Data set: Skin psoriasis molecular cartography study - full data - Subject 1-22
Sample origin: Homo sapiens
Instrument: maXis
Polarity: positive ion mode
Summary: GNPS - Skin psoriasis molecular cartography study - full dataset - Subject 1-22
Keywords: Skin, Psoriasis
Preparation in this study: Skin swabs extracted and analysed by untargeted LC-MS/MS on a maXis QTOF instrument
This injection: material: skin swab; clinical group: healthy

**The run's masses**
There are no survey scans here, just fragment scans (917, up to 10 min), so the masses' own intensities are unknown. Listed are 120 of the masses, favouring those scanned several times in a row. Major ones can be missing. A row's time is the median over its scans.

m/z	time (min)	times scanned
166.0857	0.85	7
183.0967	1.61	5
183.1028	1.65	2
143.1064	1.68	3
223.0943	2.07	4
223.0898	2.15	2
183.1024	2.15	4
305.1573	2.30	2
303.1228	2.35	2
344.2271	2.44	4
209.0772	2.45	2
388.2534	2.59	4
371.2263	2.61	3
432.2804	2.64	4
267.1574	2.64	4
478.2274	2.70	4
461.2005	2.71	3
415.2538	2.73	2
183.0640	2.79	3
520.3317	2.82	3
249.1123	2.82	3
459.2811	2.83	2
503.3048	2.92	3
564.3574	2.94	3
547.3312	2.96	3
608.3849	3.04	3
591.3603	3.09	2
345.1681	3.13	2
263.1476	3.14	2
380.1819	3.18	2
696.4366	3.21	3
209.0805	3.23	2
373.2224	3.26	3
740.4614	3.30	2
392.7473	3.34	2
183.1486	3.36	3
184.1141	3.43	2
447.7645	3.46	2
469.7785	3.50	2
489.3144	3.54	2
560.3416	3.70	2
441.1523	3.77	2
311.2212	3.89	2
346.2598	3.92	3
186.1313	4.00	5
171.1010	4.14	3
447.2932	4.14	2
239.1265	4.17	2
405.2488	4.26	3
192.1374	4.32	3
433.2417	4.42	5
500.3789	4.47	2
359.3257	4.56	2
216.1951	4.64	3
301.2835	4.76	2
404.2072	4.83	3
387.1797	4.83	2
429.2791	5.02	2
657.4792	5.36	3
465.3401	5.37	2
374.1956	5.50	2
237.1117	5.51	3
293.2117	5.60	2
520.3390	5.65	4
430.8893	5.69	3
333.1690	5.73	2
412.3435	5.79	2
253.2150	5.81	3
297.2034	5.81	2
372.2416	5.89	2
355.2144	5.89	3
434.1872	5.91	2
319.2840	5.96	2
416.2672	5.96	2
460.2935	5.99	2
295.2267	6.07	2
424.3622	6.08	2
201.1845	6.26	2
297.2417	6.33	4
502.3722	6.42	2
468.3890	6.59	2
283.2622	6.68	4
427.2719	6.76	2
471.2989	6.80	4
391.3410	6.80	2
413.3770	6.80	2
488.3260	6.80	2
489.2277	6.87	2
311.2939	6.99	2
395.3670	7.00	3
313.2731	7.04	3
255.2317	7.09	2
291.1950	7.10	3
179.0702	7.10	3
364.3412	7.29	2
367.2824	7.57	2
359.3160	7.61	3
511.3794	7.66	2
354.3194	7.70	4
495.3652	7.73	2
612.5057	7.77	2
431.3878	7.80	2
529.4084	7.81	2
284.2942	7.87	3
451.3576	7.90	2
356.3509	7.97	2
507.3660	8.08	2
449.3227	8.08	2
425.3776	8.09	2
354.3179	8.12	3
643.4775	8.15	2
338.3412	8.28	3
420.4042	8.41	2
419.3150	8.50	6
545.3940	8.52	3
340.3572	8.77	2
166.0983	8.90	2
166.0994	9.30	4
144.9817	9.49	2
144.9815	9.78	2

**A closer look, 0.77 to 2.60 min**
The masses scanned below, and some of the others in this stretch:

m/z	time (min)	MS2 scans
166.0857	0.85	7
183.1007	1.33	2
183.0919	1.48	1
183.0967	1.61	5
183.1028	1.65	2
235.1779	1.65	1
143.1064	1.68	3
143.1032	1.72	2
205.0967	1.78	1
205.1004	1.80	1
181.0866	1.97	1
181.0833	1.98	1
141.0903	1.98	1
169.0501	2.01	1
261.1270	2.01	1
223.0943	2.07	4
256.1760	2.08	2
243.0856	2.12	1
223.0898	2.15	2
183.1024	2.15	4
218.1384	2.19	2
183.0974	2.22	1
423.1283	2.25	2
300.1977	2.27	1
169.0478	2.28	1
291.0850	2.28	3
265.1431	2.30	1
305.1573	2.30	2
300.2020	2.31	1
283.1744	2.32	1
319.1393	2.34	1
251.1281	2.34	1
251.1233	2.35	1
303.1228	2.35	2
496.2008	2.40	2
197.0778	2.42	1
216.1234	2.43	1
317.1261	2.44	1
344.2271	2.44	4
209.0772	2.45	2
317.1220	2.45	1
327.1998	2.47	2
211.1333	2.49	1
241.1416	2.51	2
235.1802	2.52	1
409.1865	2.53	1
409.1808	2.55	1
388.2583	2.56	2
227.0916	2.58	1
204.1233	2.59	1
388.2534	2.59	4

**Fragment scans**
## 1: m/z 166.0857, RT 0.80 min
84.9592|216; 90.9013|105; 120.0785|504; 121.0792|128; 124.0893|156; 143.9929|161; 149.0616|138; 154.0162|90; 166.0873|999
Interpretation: The ion is C9H12NO2+.

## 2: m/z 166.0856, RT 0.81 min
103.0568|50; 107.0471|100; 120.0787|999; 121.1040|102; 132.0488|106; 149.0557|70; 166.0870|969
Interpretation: Tentative composition C9H12NO2+. This scan alone may not settle the call.

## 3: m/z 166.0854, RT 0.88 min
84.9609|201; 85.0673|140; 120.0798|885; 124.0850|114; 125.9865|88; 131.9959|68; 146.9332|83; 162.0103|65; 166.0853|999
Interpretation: Likely Phenylalanine, NC(Cc1ccccc1)C(=O)O (C9H11NO2, [M+H]+). (p = 0.87). Likely class: Carboxylic acids and derivatives.
Peak formulas, by exact mass:
  166.0853 C9H12NO2+ precursor
  120.0798 C8H10N+ phenylalanine immonium
Candidates for C9H11NO2 [M+H]+, with the chance of each:
  Phenylalanine, NC(Cc1ccccc1)C(=O)O, p=0.87
  not listed, p=0.13

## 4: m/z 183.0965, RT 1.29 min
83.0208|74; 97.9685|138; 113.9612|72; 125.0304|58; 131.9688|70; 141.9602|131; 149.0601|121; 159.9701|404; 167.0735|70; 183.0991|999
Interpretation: Reads as inorganic or metal-containing ion. (p = 0.80)

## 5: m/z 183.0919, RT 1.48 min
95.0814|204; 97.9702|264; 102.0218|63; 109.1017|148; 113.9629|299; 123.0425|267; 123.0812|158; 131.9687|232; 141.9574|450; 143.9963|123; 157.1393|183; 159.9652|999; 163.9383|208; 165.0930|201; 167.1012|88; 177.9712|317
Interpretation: Reads as inorganic or metal-containing ion. This scan alone may not settle the call. (p = 0.67)

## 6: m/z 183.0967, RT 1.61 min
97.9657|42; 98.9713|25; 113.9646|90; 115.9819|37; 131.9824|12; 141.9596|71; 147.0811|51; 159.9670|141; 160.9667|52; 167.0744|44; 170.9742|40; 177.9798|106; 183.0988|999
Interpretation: Reads as inorganic or metal-containing ion. (p = 0.80)

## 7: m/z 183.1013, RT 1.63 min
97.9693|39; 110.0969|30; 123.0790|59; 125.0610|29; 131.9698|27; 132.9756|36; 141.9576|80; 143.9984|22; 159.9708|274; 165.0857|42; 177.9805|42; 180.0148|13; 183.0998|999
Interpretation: Tentative composition C10H15O3+.

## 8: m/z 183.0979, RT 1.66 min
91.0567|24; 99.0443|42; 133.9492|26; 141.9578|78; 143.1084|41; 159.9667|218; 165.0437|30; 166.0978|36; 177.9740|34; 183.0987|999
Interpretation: Tentative composition C6H11N6O+. This scan alone may not settle the call.

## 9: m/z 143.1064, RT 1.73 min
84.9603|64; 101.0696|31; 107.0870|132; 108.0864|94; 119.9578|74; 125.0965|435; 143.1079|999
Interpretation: Ion C8H15O2+, likely [M+H]+ of C8H14O2; structure open. This scan alone may not settle the call. (p = 0.92).
Peak formulas, by exact mass:
  143.1079 C8H15O2+ precursor
  125.0965 C8H13O+ loss of H2O
Candidates for C8H14O2 [M+H]+, with the chance of each:
  gamma-Octanolactone, CCCCC1CCC(=O)O1, p=0.09
  3,6-Octanedione, CCC(=O)CCC(=O)CC, p=0.04
  6-methylheptane-2,5-dione, CC(=O)CCC(=O)C(C)C, p=0.03
  3-methylheptane-2,6-dione, CC(=O)CCC(C)C(C)=O, p=0.03
  2,5-Octanedione, CCCC(=O)CCC(C)=O, p=0.03
  not listed, p=0.78

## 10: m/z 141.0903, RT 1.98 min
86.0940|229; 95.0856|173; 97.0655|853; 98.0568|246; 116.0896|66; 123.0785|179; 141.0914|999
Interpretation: The ion is C8H13O2+. (p = 0.92).
Peak formulas, by exact mass:
  141.0914 C8H13O2+ precursor
  97.0655 C6H9O+ loss of C2H4O
  95.0856 C7H11+ loss of CH2O2
Candidates for C8H12O2 [M+H]+, with the chance of each:
  7a-methyl-2,3,3a,4-tetrahydrofuro[2,3-b]pyran, CC12OC=CCC1CCO2, p=0.07
  2,3,5,6,7,8-hexahydro-1,4-benzodioxine, C1CCC2=C(C1)OCCO2, p=0.04
  1,4-dioxaspiro[4.5]dec-6-ene, C1=CC2(CCC1)OCCO2, p=0.03
  not listed, p=0.86

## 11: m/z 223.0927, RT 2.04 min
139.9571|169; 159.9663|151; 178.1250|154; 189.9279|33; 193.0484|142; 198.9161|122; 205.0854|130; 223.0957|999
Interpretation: Tentative composition C10H16NaO4+. This scan alone may not settle the call.

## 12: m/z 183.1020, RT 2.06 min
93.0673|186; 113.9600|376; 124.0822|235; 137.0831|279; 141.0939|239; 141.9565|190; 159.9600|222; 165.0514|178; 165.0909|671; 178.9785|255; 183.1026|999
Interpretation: Tentative composition C10H15O3+.

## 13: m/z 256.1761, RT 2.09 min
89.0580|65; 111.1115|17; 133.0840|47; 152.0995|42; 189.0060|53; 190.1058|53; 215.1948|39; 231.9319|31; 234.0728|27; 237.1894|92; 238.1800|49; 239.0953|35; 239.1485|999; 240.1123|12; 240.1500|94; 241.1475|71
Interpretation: Likely pentaethylene glycol, OCCOCCOCCOCCOCCO (C10H22O6, [M+NH4]+). This scan alone may not settle the call. (p = 0.82).
Peak formulas, by exact mass:
  239.1485 C10H23O6+ loss of NH3
  190.1058 C8H16NO4+
Candidates for C10H22O6 [M+NH4]+, with the chance of each:
  pentaethylene glycol, OCCOCCOCCOCCOCCO, p=0.82
  not listed, p=0.18

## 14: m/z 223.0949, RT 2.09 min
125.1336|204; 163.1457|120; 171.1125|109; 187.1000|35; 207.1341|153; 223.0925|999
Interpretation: Tentative composition C10H16NaO4+. This scan alone may not settle the call.

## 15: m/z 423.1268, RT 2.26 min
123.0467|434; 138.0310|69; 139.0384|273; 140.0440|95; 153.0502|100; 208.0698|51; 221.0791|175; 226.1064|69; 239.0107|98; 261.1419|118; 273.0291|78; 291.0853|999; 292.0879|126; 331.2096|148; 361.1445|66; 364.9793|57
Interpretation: [M+H]+ of C20H22O10; a weak lead is Oc1ccc(C2Oc3cc(OC4OCC(O)C(O)C4O)cc(O)c3CC2O)cc1O or something close to it. (p = 0.62).
Peak formulas, by exact mass:
  291.0853 C15H15O6+ loss of C5H8O4
  221.0791 C12H13O4+
  139.0384 C7H7O3+
Candidates for C20H22O10 [M+H]+, with the chance of each:
  Oc1ccc(C2Oc3cc(OC4OCC(O)C(O)C4O)cc(O)c3CC2O)cc1O, p=0.27
  OCC1OC(Oc2cc(O)c3c(c2)OC(c2ccc(O)c(O)c2)C(O)C3)C(O)C1O, p=0.15
  Oc1cc(OC2OCC(O)C(O)C2O)c2c(c1)OC(c1ccc(O)c(O)c1)C(O)C2, p=0.06
  OCC1OC(OC2Cc3c(O)cc(O)cc3OC2c2ccc(O)c(O)c2)C(O)C1O, p=0.04
  not listed, p=0.48

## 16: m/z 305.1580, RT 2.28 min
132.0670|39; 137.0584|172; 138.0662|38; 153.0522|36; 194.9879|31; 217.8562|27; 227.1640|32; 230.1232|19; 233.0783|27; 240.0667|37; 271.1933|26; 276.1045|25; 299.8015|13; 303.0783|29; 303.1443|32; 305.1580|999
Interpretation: Tentative composition C12H26NaO7+. Another ion of the same compound would help confirm this.

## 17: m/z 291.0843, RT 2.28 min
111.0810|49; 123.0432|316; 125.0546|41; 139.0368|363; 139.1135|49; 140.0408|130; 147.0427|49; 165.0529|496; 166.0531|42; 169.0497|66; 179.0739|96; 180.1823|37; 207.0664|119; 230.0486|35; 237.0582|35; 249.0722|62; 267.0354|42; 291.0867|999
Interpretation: The ion is C15H15O6+. This scan alone may not settle the call.

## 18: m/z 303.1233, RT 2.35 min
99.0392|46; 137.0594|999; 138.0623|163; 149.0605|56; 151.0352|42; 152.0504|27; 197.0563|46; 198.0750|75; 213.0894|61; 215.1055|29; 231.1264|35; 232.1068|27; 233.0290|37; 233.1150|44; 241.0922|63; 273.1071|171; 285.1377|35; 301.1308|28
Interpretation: Ion C17H19O5+, likely [M+H]+ of C17H18O5; structure open. This scan alone may not settle the call. (p = 0.79).
Peak formulas, by exact mass:
  213.0894 C14H13O2+ loss of C3H6O3
  149.0605 C9H9O2+ loss of C8H10O3
  137.0594 C8H9O2+ loss of C9H10O3
Candidates for C17H18O5 [M+H]+, with the chance of each:
  1,3-bis(4-hydroxy-2-methoxyphenyl)propan-1-one, COc1cc(O)ccc1CCC(=O)c1ccc(O)cc1OC, p=0.10
  1,3-bis(2-hydroxy-4-methoxyphenyl)propan-1-one, COc1ccc(CCC(=O)c2ccc(OC)cc2O)c(O)c1, p=0.03
  COc1ccc(CCC(=O)c2c(O)cc(C)cc2O)cc1O, p=0.03
  not listed, p=0.84

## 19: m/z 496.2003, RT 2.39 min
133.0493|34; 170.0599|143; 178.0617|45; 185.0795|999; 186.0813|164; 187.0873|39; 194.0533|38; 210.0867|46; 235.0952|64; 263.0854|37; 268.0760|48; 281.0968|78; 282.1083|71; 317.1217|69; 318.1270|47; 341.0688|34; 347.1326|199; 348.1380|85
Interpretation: Ion C20H34NO13+, likely [M+NH4]+ of C20H30O13; structure open. (p = 0.89).
Peak formulas, by exact mass:
  347.1326 C15H23O9+ loss of C5H11NO4
  317.1217 C14H21O8+ loss of C6H13NO5
  268.0760 C19H10NO+
  235.0952 C13H15O4+
  185.0795 C9H13O4+
  170.0599 C11H8NO+

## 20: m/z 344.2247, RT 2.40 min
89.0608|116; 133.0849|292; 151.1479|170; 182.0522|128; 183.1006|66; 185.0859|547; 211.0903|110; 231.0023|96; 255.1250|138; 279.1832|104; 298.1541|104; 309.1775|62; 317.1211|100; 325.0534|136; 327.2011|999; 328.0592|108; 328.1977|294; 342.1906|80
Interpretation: The ion is C14H34NO8+. This scan alone may not settle the call. (p = 0.92).
Peak formulas, by exact mass:
  328.1977 C13H30NO8+ loss of CH4
  327.2011 C14H31O8+ loss of NH3
  183.1006 C10H15O3+
  151.1479 C11H19+
  133.0849 C6H13O3+
  89.0608 C4H9O2+

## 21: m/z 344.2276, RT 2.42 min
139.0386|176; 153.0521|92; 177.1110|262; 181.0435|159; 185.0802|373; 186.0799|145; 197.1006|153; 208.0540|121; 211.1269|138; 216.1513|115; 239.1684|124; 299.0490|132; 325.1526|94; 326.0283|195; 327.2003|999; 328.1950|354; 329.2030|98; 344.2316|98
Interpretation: The ion is C14H34NO8+. (p = 0.98). Likely class: Organooxygen compounds. This scan alone may not settle the call.
Peak formulas, by exact mass:
  344.2316 C14H34NO8+ precursor
  328.1950 C13H30NO8+ loss of CH4
  327.2003 C14H31O8+ loss of NH3
  197.1006 C7H17O6+ loss of C7H17NO2
  185.0802 C9H13O4+
  177.1110 C8H17O4+
  139.0386 C7H7O3+

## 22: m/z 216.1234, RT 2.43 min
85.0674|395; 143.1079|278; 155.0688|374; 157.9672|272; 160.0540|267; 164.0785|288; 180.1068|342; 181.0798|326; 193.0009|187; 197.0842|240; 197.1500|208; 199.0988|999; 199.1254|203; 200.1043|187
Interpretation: The ion is C10H18NO4+. This scan alone may not settle the call.

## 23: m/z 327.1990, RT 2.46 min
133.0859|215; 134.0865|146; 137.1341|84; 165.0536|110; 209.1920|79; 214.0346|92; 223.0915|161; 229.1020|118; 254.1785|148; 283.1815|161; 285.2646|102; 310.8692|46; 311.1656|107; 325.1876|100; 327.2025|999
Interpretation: Tentative composition C14H31O8+. This scan alone may not settle the call.

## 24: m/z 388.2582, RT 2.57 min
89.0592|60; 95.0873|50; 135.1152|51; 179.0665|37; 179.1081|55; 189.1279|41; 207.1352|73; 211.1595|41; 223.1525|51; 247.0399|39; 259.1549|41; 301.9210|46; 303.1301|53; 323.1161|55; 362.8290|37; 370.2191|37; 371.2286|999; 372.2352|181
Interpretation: [M+Na]+ of C20H35N3O3; best candidate, uncertain: CCOC(=O)N1CCCC(N2CCC(C(=O)NC3(C)CCC3)CC2)CC1. This scan alone may not settle the call. (p = 0.65).
Peak formulas, by exact mass:
  372.2352 C20H33N2NaO3+•
  371.2286 C20H32N2NaO3+ loss of NH3
  207.1352 C11H20NaO2+ loss of C9H15N3O
  189.1279 C13H17O+ loss of C7H18N3NaO2
Candidates for C20H35N3O3 [M+Na]+, with the chance of each:
  CCOC(=O)N1CCCC(N2CCC(C(=O)NC3(C)CCC3)CC2)CC1, p=0.65
  not listed, p=0.35

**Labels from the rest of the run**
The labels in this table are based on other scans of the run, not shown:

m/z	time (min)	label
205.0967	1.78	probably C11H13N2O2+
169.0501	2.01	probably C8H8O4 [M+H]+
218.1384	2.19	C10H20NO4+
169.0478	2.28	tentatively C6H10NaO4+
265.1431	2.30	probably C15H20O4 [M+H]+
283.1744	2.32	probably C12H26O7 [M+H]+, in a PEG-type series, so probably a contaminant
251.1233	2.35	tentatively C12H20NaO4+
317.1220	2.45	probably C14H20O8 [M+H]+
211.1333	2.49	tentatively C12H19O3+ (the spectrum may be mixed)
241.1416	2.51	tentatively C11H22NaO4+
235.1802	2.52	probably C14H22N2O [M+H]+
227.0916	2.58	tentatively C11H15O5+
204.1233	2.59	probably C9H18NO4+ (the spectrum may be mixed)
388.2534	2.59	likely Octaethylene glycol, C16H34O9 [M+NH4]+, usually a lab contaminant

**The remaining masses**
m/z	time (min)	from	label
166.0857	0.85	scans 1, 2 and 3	likely Phenylalanine, C9H11NO2 [M+H]+
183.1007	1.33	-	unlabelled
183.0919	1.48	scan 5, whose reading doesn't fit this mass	unlabelled
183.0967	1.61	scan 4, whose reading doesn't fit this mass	unlabelled
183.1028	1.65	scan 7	tentatively C10H15O3+
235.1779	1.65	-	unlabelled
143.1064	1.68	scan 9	probably C8H14O2 [M+H]+
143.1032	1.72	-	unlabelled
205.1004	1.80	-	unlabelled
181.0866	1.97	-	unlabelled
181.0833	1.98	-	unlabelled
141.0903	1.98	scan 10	C8H13O2+
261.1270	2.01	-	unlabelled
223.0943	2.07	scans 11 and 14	tentatively C10H16NaO4+
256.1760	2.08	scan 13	likely pentaethylene glycol, C10H22O6 [M+NH4]+, usually a lab contaminant
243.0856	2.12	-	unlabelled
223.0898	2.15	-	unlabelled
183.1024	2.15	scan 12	tentatively C10H15O3+
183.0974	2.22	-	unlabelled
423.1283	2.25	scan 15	tentatively Oc1ccc(C2Oc3cc(OC4OCC(O)C(O)C4O)cc(O)c3CC2O)cc1O or an isomer, C20H22O10 [M+H]+
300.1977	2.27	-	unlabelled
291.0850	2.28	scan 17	probably C15H15O6+
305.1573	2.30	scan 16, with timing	probably [M+Na]+ of the molecule that gives 283.1744 (C12H26O7), in a PEG-type series, so probably a contaminant
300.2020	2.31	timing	probably [M+NH4]+ of the molecule that gives 283.1744 (C12H26O7), in a PEG-type series, so probably a contaminant
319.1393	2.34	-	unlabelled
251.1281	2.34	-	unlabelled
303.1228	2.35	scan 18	probably C17H18O5 [M+H]+
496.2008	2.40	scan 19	probably C20H30O13 [M+NH4]+
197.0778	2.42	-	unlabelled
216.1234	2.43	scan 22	probably C10H18NO4+
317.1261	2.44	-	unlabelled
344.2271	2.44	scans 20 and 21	probably C14H34NO8+, in a PEG-type series, so probably a contaminant
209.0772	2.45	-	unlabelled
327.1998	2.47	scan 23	tentatively C14H31O8+, in a PEG-type series, so probably a contaminant
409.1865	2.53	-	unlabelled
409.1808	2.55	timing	probably [M+K]+ of the molecule that gives 388.2534 (likely Octaethylene glycol), usually a lab contaminant
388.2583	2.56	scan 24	tentatively CCOC(=O)N1CCCC(N2CCC(C(=O)NC3(C)CCC3)CC2)CC1, C20H35N3O3 [M+Na]+

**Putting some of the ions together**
- At 2.32 min, 3 masses probably come from one molecule, C12H26O7, in a PEG-type series, so probably a contaminant: 283.1744 [M+H]+, 305.1573 [M+Na]+ and 300.2020 [M+NH4]+.
- At 2.59 min, 2 masses probably come from one molecule, likely Octaethylene glycol (C16H34O9), usually a lab contaminant: 388.2534 [M+NH4]+ and 409.1808 [M+K]+.